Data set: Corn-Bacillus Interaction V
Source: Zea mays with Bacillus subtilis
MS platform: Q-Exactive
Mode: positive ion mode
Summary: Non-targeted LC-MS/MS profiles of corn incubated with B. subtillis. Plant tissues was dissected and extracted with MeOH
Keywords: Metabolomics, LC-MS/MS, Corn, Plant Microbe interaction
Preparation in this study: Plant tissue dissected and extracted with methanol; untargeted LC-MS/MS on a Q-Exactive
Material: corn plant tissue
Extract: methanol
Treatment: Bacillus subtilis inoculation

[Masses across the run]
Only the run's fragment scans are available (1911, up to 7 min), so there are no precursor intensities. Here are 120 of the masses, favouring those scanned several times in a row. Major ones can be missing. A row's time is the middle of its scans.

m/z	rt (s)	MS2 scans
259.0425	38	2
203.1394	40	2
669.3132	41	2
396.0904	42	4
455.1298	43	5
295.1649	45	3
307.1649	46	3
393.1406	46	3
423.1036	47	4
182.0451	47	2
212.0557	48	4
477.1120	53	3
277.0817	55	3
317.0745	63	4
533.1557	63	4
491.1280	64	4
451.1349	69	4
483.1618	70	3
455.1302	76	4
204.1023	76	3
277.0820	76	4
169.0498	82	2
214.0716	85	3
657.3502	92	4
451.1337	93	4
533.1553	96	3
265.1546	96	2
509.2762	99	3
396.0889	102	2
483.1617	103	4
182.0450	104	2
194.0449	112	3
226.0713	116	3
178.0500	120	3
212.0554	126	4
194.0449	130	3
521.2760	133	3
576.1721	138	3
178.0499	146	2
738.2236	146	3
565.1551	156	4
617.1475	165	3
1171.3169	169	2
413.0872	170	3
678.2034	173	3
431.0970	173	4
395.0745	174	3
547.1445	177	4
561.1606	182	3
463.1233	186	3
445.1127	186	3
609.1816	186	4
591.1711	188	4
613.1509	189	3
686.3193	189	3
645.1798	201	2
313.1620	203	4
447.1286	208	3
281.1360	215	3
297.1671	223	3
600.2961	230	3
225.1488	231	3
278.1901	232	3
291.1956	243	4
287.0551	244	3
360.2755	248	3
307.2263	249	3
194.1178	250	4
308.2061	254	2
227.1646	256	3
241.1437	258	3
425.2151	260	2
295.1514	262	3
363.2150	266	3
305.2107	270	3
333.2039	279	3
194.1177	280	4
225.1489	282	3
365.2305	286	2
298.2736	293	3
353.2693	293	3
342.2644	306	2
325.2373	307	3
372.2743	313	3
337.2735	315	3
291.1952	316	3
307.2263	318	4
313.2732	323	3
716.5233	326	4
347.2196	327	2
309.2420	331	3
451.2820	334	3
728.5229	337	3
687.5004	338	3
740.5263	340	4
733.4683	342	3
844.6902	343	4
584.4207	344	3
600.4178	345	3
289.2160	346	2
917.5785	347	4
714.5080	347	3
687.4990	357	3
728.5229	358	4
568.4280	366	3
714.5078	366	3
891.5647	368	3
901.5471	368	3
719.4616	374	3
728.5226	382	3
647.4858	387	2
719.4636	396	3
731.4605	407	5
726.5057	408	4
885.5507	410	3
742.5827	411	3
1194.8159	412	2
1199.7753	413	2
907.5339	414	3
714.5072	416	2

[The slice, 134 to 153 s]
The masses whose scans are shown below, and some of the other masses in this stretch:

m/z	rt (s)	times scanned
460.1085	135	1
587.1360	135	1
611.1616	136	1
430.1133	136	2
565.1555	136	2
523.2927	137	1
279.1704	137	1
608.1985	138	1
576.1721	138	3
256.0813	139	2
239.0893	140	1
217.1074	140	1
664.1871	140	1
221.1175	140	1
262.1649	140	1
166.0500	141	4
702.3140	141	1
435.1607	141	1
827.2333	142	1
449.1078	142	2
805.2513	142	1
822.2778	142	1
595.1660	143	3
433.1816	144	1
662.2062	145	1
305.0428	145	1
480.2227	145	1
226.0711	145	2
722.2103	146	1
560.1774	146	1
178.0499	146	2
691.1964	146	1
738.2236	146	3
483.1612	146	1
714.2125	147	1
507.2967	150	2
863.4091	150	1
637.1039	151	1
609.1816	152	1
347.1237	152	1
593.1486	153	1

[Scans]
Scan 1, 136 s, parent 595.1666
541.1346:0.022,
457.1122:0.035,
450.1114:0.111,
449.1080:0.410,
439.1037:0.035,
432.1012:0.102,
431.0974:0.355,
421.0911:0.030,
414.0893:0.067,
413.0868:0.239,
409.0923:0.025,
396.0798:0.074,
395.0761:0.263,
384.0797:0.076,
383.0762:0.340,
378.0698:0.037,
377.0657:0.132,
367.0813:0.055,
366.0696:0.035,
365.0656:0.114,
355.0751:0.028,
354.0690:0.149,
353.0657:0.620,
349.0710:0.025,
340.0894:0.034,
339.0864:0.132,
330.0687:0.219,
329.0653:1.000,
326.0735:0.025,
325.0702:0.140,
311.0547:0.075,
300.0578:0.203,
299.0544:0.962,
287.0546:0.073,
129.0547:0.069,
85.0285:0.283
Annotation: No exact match. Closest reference: isovitexin 2''-O-rhamnoside, CC1OC(OC2C(c3c(O)cc4oc(-c5ccc(O)cc5)cc(=O)c4c3O)OC(CO)C(O)C2O)C(O)C(O)C1O ([M+H]+ 579.1708), shifted by +15.9949 (+O). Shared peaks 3, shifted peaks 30. Formula C27H30O15, [M+H]+. Suggests an extra oxygen (hydroxylated or oxidized form).
Annotated peaks: 449.1080: C21H21O11+; 431.0974: C21H19O10+; 413.0868: C21H17O9+; 383.0762: C20H15O8+; 367.0813: C20H15O7+; 353.0657: C19H13O7+; 339.0864: C19H15O6+; 329.0653: C17H13O7+; 325.0702: C18H13O6+; 311.0547: C17H11O6+; 299.0544: C16H11O6+; 287.0546: C15H11O6+; 129.0547: C6H9O3+; 85.0285: C4H5O2+

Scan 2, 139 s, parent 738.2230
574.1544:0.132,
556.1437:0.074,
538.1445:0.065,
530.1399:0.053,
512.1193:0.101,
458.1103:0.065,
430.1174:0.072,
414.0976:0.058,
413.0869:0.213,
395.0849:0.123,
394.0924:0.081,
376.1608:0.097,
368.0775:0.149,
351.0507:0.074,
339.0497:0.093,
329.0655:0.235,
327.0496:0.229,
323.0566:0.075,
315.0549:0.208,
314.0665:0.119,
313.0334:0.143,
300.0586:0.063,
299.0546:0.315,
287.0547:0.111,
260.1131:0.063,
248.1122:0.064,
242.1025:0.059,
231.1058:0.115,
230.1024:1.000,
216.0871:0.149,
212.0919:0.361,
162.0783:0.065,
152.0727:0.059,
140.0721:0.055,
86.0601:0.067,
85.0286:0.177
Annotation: C33H40NO18+; most likely C33H39NO18 as [M+H]+. No structure assigned. Estimated probability 0.79.
Annotated peaks: 574.1544: C27H28NO13+; 556.1437: C27H26NO12+; 512.1193: C25H22NO11+; 458.1103: C22H20NO10+; 430.1174: C14H24NO14+; 413.0869: C21H17O9+; 394.0924: C21H16NO7+; 376.1608: C16H26NO9+; 368.0775: C19H14NO7+; 351.0507: C19H11O7+; 339.0497: C18H11O7+; 329.0655: C17H13O7+; 327.0496: C17H11O7+; 323.0566: C18H11O6+; 315.0549: C9H15O12+; 314.0665: C16H12NO6+; 313.0334: C16H9O7+; 299.0546: C16H11O6+; 287.0547: C15H11O6+; 260.1131: C11H18NO6+; 248.1122: C10H18NO6+; 242.1025: C11H16NO5+; 230.1024: C10H16NO5+; 216.0871: C9H14NO5+; 212.0919: C10H14NO4+; 86.0601: C4H8NO+; 85.0286: C4H5O2+

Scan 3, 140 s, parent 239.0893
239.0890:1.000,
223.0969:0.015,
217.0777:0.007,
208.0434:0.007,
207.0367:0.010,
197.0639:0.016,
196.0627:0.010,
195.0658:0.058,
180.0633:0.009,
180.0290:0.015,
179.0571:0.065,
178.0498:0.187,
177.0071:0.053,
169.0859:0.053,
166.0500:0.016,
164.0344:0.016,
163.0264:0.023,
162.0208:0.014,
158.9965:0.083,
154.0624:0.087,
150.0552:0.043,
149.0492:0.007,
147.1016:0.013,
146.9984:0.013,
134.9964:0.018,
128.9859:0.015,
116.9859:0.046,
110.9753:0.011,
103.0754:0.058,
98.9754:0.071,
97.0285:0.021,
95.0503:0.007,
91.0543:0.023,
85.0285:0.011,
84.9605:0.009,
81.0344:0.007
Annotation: Ion formula C10H16NaO5+; adduct and structure open. Another ion of the same compound would help confirm this.

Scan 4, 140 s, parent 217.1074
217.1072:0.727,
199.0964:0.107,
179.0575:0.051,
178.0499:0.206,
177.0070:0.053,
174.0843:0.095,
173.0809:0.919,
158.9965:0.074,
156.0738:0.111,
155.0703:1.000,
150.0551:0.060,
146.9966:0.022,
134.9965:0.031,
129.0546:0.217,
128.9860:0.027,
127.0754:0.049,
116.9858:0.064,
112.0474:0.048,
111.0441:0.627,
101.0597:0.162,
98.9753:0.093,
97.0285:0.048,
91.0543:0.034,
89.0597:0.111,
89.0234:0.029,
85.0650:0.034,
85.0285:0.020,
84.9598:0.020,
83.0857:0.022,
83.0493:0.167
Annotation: Tentatively Lactone G (AA-DEG), O=C1CCCCC(=O)OCCOCCO1 (C10H16O5, [M+H]+). Estimated probability 0.61.
Possible structures for C10H16O5 [M+H]+ (probability): Lactone G (AA-DEG), O=C1CCCCC(=O)OCCOCCO1, p=61%; none of these, p=39%
Annotated peaks: 217.1072: C10H17O5+ (precursor); 199.0964: C10H15O4+ (loss of H2O); 173.0809: C8H13O4+ (loss of C2H4O); 155.0703: C8H11O3+ (loss of C2H6O2); 129.0546: C6H9O3+ (loss of C4H8O2); 127.0754: C7H11O2+ (loss of C3H6O3); 111.0441: C6H7O2+; 101.0597: C5H9O2+; 97.0285: C5H5O2+; 89.0597: C4H9O2+; 83.0493: C5H7O+

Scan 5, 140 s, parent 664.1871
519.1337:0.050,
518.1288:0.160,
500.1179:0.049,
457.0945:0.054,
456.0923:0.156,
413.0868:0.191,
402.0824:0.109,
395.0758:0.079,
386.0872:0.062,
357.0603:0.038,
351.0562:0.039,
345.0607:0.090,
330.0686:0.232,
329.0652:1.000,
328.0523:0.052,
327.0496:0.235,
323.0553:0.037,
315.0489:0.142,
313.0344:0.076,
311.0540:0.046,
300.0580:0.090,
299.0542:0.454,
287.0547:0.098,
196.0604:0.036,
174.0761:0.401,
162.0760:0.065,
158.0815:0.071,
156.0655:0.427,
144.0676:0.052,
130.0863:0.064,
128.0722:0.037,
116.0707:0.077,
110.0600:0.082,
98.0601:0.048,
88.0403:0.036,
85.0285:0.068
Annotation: C30H34NO16+; most likely C30H33NO16 as [M+H]+. No structure assigned. Estimated probability 0.87.
Annotated peaks: 518.1288: C24H24NO12+; 500.1179: C24H22NO11+; 456.0923: C22H18NO10+; 413.0868: C21H17O9+; 402.0824: C19H16NO9+; 395.0758: C21H15O8+; 386.0872: C19H16NO8+; 345.0607: C17H13O8+; 329.0652: C17H13O7+; 327.0496: C17H11O7+; 315.0489: C16H11O7+; 313.0344: C16H9O7+; 311.0540: C17H11O6+; 299.0542: C16H11O6+; 287.0547: C15H11O6+; 174.0761: C7H12NO4+; 162.0760: C6H12NO4+; 158.0815: C7H12NO3+; 156.0655: C7H10NO3+; 130.0863: C6H12NO2+; 116.0707: C5H10NO2+; 110.0600: C6H8NO+; 98.0601: C5H8NO+; 85.0285: C4H5O2+

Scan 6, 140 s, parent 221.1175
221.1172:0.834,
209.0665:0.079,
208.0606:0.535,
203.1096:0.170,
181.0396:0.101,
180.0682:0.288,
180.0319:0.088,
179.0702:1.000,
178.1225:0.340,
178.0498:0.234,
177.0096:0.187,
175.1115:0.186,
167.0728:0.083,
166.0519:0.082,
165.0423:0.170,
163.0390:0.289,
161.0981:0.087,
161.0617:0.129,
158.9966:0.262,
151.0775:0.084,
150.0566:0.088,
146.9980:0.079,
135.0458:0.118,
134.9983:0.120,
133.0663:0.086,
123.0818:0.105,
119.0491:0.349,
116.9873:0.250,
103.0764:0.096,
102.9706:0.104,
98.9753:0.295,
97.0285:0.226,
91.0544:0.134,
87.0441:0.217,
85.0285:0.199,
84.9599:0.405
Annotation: Ion formula C13H17O3+; adduct and structure open.

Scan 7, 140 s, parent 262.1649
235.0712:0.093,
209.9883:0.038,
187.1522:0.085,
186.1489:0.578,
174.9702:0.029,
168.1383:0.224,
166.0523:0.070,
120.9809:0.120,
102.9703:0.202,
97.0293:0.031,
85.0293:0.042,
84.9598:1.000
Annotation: Ion formula probably C12H24NO5+. The call may need more than this one scan. Some main peaks are unassigned, so the spectrum may be mixed.

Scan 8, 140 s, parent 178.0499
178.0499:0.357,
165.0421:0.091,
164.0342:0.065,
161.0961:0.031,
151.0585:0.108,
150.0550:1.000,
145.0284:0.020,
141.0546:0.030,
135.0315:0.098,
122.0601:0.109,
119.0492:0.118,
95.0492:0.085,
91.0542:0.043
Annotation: Ion formula C9H8NO3+; adduct and structure open. Estimated probability 0.93.
Annotated peaks: 178.0499: C9H8NO3+ (precursor); 164.0342: C8H6NO3+ (loss of CH2); 150.0550: C8H8NO2+ (loss of CO); 122.0601: C7H8NO+ (loss of C2O2); 119.0492: C8H7O+ (loss of CHNO2); 95.0492: C6H7O+ (loss of C3HNO2); 91.0542: C7H7+ (loss of C2HNO3)

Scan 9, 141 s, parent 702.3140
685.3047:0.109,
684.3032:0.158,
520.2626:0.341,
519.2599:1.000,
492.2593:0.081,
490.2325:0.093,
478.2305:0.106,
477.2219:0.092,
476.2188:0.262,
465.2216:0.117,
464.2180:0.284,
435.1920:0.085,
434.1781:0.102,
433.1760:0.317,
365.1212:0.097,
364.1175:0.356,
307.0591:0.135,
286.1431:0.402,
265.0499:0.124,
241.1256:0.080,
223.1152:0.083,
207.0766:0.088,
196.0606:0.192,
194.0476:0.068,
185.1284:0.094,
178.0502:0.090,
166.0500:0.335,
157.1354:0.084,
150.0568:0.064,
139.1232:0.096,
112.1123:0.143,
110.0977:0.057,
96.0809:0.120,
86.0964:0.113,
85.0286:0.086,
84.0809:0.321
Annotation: Precursor loses H2O to 684.3032. Ranked ion formulas (unconfirmed): C36H48NO13+ 0.55; C37H44N5O9+ 0.12. If C36H48NO13+: fragment formulas: 684.3032 C36H46NO12+, 519.2599 C28H39O9+, 492.2593 C26H38NO8+, 478.2305 C21H36NO11+, 364.1175 C21H18NO5+, 307.0591 C18H11O5+, 286.1431 C17H20NO3+, 265.0499 C16H9O4+, 196.0606 C9H10NO4+, 178.0502 C9H8NO3+, 166.0500 C8H8NO3+, 112.1123 C7H14N+, 96.0809 C6H10N+, 86.0964 C5H12N+, 85.0286 C4H5O2+, 84.0809 C5H10N+.

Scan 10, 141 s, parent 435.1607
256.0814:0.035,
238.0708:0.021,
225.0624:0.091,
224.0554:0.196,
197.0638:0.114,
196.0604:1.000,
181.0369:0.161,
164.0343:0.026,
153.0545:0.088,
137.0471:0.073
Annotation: C17H27N2O11+; most likely C17H23NO11 as [M+NH4]+. No structure assigned. Estimated probability 0.95.
Possible structures for C17H23NO11 [M+NH4]+ (probability): HDM2BOA-glucoside, COc1ccc2c(c1OC)OC(OC1OC(CO)C(O)C(O)C1O)C(=O)N2OC, p=48%; none of these, p=52%
Annotated peaks: 224.0554: C10H10NO5+; 196.0604: C9H10NO4+; 181.0369: C8H7NO4+•; 153.0545: C8H9O3+

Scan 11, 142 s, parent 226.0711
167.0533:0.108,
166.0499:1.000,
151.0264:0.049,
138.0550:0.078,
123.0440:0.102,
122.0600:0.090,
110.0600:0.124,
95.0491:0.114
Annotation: Ion formula C10H12NO5+; adduct and structure open. Estimated probability 1.00.
Annotated peaks: 166.0499: C8H8NO3+ (loss of C2H4O2); 138.0550: C7H8NO2+ (loss of C3H4O3); 123.0440: C7H7O2+; 122.0600: C7H8NO+; 110.0600: C6H8NO+; 95.0491: C6H7O+

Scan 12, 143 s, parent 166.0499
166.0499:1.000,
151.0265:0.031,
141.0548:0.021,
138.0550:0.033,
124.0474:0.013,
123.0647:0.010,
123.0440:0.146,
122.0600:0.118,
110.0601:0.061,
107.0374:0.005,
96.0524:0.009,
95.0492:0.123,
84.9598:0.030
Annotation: C8H7NO3, [M+H]+: Coixol or an isomer (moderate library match). COc1ccc2[nH]c(=O)oc2c1.
Annotated peaks: 166.0499: C8H8NO3+ (precursor); 151.0265: C7H5NO3+•; 138.0550: C7H8NO2+ (loss of CO); 123.0440: C7H7O2+ (loss of HNCO); 122.0600: C7H8NO+ (loss of CO2); 110.0601: C6H8NO+ (loss of C2O2); 95.0492: C6H7O+ (loss of C2HNO2)

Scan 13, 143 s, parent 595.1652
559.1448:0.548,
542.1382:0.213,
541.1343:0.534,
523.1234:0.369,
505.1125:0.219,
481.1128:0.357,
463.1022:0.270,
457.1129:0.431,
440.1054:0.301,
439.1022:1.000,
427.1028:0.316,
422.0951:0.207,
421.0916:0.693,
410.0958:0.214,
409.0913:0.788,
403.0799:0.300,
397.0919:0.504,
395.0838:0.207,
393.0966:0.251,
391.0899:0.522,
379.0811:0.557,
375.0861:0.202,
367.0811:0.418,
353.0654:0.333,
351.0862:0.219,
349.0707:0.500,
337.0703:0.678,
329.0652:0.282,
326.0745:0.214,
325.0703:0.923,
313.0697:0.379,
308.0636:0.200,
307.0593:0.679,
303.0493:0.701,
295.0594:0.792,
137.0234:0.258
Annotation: Tentative: Vicenin 2 (C27H30O15, [M+H]+), O=c1cc(-c2ccc(O)cc2)oc2c(C3OC(CO)C(O)C(O)C3O)c(O)c(C3OC(CO)C(O)C(O)C3O)c(O)c12, or a close isomer. Ambiguous: 5,7-dihydroxy-3-(4-hydroxyphenyl)-6,8-bis[3,4,5-trihydroxy-6-(hydroxymethyl)oxan-2-yl]chromen-4-one (O=c1c(-c2ccc(O)cc2)coc2c(C3OC(CO)C(O)C(O)C3O)c(O)c(C3OC(CO)C(O)C(O)C3O)c(O)c12) fits too.
Annotated peaks: 559.1448: C27H27O13+ (loss of 2 H2O); 541.1343: C27H25O12+ (loss of 3 H2O); 523.1234: C27H23O11+; 505.1125: C27H21O10+; 481.1128: C25H21O10+; 463.1022: C25H19O9+; 457.1129: C23H21O10+; 427.1028: C22H19O9+; 367.0811: C20H15O7+; 337.0703: C19H13O6+; 325.0703: C18H13O6+; 313.0697: C17H13O6+; 307.0593: C18H11O5+; 295.0594: C17H11O5+

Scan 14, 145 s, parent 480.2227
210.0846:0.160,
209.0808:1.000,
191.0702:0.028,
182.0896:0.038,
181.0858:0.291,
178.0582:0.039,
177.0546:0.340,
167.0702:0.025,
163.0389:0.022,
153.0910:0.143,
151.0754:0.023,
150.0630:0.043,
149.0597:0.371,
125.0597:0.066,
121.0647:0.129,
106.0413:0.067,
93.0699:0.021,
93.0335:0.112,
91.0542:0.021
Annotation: C24H34NO9+; most likely C24H30O9 as [M+NH4]+. No structure assigned. Estimated probability 0.96.
Annotated peaks: 209.0808: C11H13O4+; 181.0858: C10H13O3+; 177.0546: C10H9O3+; 153.0910: C9H13O2+; 149.0597: C9H9O2+; 125.0597: C7H9O2+; 121.0647: C8H9O+; 93.0335: C6H5O+

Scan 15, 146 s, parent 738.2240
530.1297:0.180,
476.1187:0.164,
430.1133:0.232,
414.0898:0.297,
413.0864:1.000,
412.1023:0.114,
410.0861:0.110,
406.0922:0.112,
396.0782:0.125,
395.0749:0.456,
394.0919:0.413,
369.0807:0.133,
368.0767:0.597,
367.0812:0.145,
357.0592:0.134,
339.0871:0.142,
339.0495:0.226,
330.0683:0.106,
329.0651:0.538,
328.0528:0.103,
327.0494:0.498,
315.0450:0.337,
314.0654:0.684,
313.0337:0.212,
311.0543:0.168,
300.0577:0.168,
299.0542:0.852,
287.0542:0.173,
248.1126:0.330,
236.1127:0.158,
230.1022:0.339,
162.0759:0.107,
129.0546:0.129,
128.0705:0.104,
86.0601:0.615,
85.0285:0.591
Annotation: C33H40NO18+; most likely C33H39NO18 as [M+H]+. No structure assigned. Estimated probability 0.90. Likely class: Flavonoids.
Annotated peaks: 530.1297: C25H24NO12+; 476.1187: C22H22NO11+; 430.1133: C21H20NO9+; 413.0864: C21H17O9+; 412.1023: C21H18NO8+; 410.0861: C21H16NO8+; 406.0922: C22H16NO7+; 395.0749: C21H15O8+; 394.0919: C21H16NO7+; 368.0767: C19H14NO7+; 367.0812: C20H15O7+; 357.0592: C18H13O8+; 339.0871: C19H15O6+; 339.0495: C18H11O7+; 329.0651: C17H13O7+; 327.0494: C17H11O7+; 314.0654: C16H12NO6+; 313.0337: C16H9O7+; 311.0543: C17H11O6+; 299.0542: C16H11O6+; 287.0542: C15H11O6+; 248.1126: C10H18NO6+; 236.1127: C9H18NO6+; 230.1022: C10H16NO5+; 162.0759: C6H12NO4+; 129.0546: C6H9O3+; 128.0705: C6H10NO2+; 86.0601: C4H8NO+; 85.0285: C4H5O2+

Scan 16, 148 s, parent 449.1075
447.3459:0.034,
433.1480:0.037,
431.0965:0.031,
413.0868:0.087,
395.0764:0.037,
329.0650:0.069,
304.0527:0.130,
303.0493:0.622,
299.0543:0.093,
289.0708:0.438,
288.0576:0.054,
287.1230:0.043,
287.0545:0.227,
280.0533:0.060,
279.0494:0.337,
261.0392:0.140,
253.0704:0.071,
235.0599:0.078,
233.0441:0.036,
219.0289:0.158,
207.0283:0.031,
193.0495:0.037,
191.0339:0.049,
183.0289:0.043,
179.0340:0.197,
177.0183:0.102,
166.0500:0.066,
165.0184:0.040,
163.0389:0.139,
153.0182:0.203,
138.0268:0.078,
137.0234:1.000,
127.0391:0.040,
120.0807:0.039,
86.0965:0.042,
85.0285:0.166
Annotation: Ion formula C21H21O11+; adduct and structure open. Estimated probability 1.00.
Annotated peaks: 413.0868: C21H17O9+ (loss of 2 H2O); 329.0650: C17H13O7+; 303.0493: C15H11O7+; 299.0543: C16H11O6+; 289.0708: C15H13O6+; 287.0545: C15H11O6+; 279.0494: C13H11O7+; 261.0392: C13H9O6+; 253.0704: C12H13O6+; 235.0599: C12H11O5+; 219.0289: C11H7O5+; 191.0339: C10H7O4+; 183.0289: C8H7O5+; 179.0340: C9H7O4+; 177.0183: C9H5O4+; 163.0389: C9H7O3+; 153.0182: C7H5O4+; 137.0234: C7H5O3+; 85.0285: C4H5O2+

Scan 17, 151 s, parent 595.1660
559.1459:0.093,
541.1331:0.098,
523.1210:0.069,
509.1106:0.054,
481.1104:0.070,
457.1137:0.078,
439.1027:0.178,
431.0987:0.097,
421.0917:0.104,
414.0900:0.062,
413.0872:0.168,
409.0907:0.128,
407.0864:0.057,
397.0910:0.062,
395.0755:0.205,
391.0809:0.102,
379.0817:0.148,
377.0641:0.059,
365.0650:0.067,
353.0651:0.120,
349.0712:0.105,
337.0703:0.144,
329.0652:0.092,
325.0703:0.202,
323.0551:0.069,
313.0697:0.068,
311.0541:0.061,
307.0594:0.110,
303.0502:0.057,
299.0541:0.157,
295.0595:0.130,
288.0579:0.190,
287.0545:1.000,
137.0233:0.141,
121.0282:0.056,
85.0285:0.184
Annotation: Ion formula C27H31O15+; adduct and structure open. Estimated probability 1.00.
Annotated peaks: 559.1459: C27H27O13+ (loss of 2 H2O); 541.1331: C27H25O12+ (loss of 3 H2O); 509.1106: C26H21O11+; 457.1137: C23H21O10+; 431.0987: C21H19O10+; 413.0872: C21H17O9+; 397.0910: C21H17O8+; 353.0651: C19H13O7+; 337.0703: C19H13O6+; 329.0652: C17H13O7+; 325.0703: C18H13O6+; 323.0551: C18H11O6+; 313.0697: C17H13O6+; 311.0541: C17H11O6+; 307.0594: C18H11O5+; 303.0502: C15H11O7+; 299.0541: C16H11O6+; 295.0595: C17H11O5+; 287.0545: C15H11O6+; 137.0233: C7H5O3+; 121.0282: C7H5O2+; 85.0285: C4H5O2+

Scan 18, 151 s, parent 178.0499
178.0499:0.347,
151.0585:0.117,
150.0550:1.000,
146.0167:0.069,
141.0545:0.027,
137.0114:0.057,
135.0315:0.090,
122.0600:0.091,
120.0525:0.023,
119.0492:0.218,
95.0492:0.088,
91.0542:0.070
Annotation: Ion formula C9H8NO3+; adduct and structure open. Estimated probability 1.00.
Annotated peaks: 178.0499: C9H8NO3+ (precursor); 150.0550: C8H8NO2+ (loss of CO); 122.0600: C7H8NO+ (loss of C2O2); 119.0492: C8H7O+ (loss of CHNO2); 95.0492: C6H7O+ (loss of C3HNO2); 91.0542: C7H7+ (loss of C2HNO3)

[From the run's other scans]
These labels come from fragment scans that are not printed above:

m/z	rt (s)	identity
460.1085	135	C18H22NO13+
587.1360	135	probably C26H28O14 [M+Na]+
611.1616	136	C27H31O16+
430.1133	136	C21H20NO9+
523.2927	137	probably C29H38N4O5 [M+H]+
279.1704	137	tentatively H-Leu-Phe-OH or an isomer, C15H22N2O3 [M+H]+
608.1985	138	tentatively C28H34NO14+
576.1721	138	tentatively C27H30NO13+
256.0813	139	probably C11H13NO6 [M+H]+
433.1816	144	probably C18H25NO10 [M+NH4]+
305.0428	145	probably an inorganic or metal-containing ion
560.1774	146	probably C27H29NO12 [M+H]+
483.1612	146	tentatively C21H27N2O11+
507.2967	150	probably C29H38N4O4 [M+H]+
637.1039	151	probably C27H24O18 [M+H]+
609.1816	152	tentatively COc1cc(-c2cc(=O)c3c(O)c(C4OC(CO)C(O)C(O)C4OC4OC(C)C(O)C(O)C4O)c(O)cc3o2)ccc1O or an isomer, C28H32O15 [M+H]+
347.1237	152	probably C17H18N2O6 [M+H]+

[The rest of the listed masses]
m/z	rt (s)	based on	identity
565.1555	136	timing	probably [M+H]+ of the molecule that gives 587.1360 (C26H28O14)
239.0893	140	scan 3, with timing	probably [M+Na]+ of the molecule that gives 217.1074 (tentatively Lactone G (AA-DEG)), usually a lab contaminant
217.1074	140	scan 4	tentatively Lactone G (AA-DEG), C10H16O5 [M+H]+, usually a lab contaminant
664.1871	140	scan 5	probably C30H33NO16 [M+H]+
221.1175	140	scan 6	probably C13H17O3+
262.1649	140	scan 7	tentatively C12H24NO5+ (the spectrum may be mixed)
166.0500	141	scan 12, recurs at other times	tentatively Coixol or an isomer, C8H7NO3 [M+H]+ (perhaps background, or a peak's tail)
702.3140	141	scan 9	not assigned
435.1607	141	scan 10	probably C17H23NO11 [M+NH4]+
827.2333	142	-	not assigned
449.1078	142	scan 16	C21H21O11+
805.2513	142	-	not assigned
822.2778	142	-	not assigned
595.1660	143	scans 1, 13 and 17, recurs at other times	tentatively Vicenin 2 or an isomer, C27H30O15 [M+H]+ (perhaps background, or a peak's tail)
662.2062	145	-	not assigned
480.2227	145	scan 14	probably C24H30O9 [M+NH4]+
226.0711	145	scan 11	C10H12NO5+
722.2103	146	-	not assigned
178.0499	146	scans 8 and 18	C9H8NO3+
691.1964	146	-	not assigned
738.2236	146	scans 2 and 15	probably C33H39NO18 [M+H]+
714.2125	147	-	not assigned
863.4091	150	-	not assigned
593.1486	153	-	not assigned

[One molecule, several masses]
- At 135 s, 2 masses probably come from one molecule, C26H28O14: 587.1360 [M+Na]+ and 565.1555 [M+H]+.
- At 140 s, 2 masses probably come from one molecule, tentatively Lactone G (AA-DEG) (C10H16O5), usually a lab contaminant: 217.1074 [M+H]+ and 239.0893 [M+Na]+.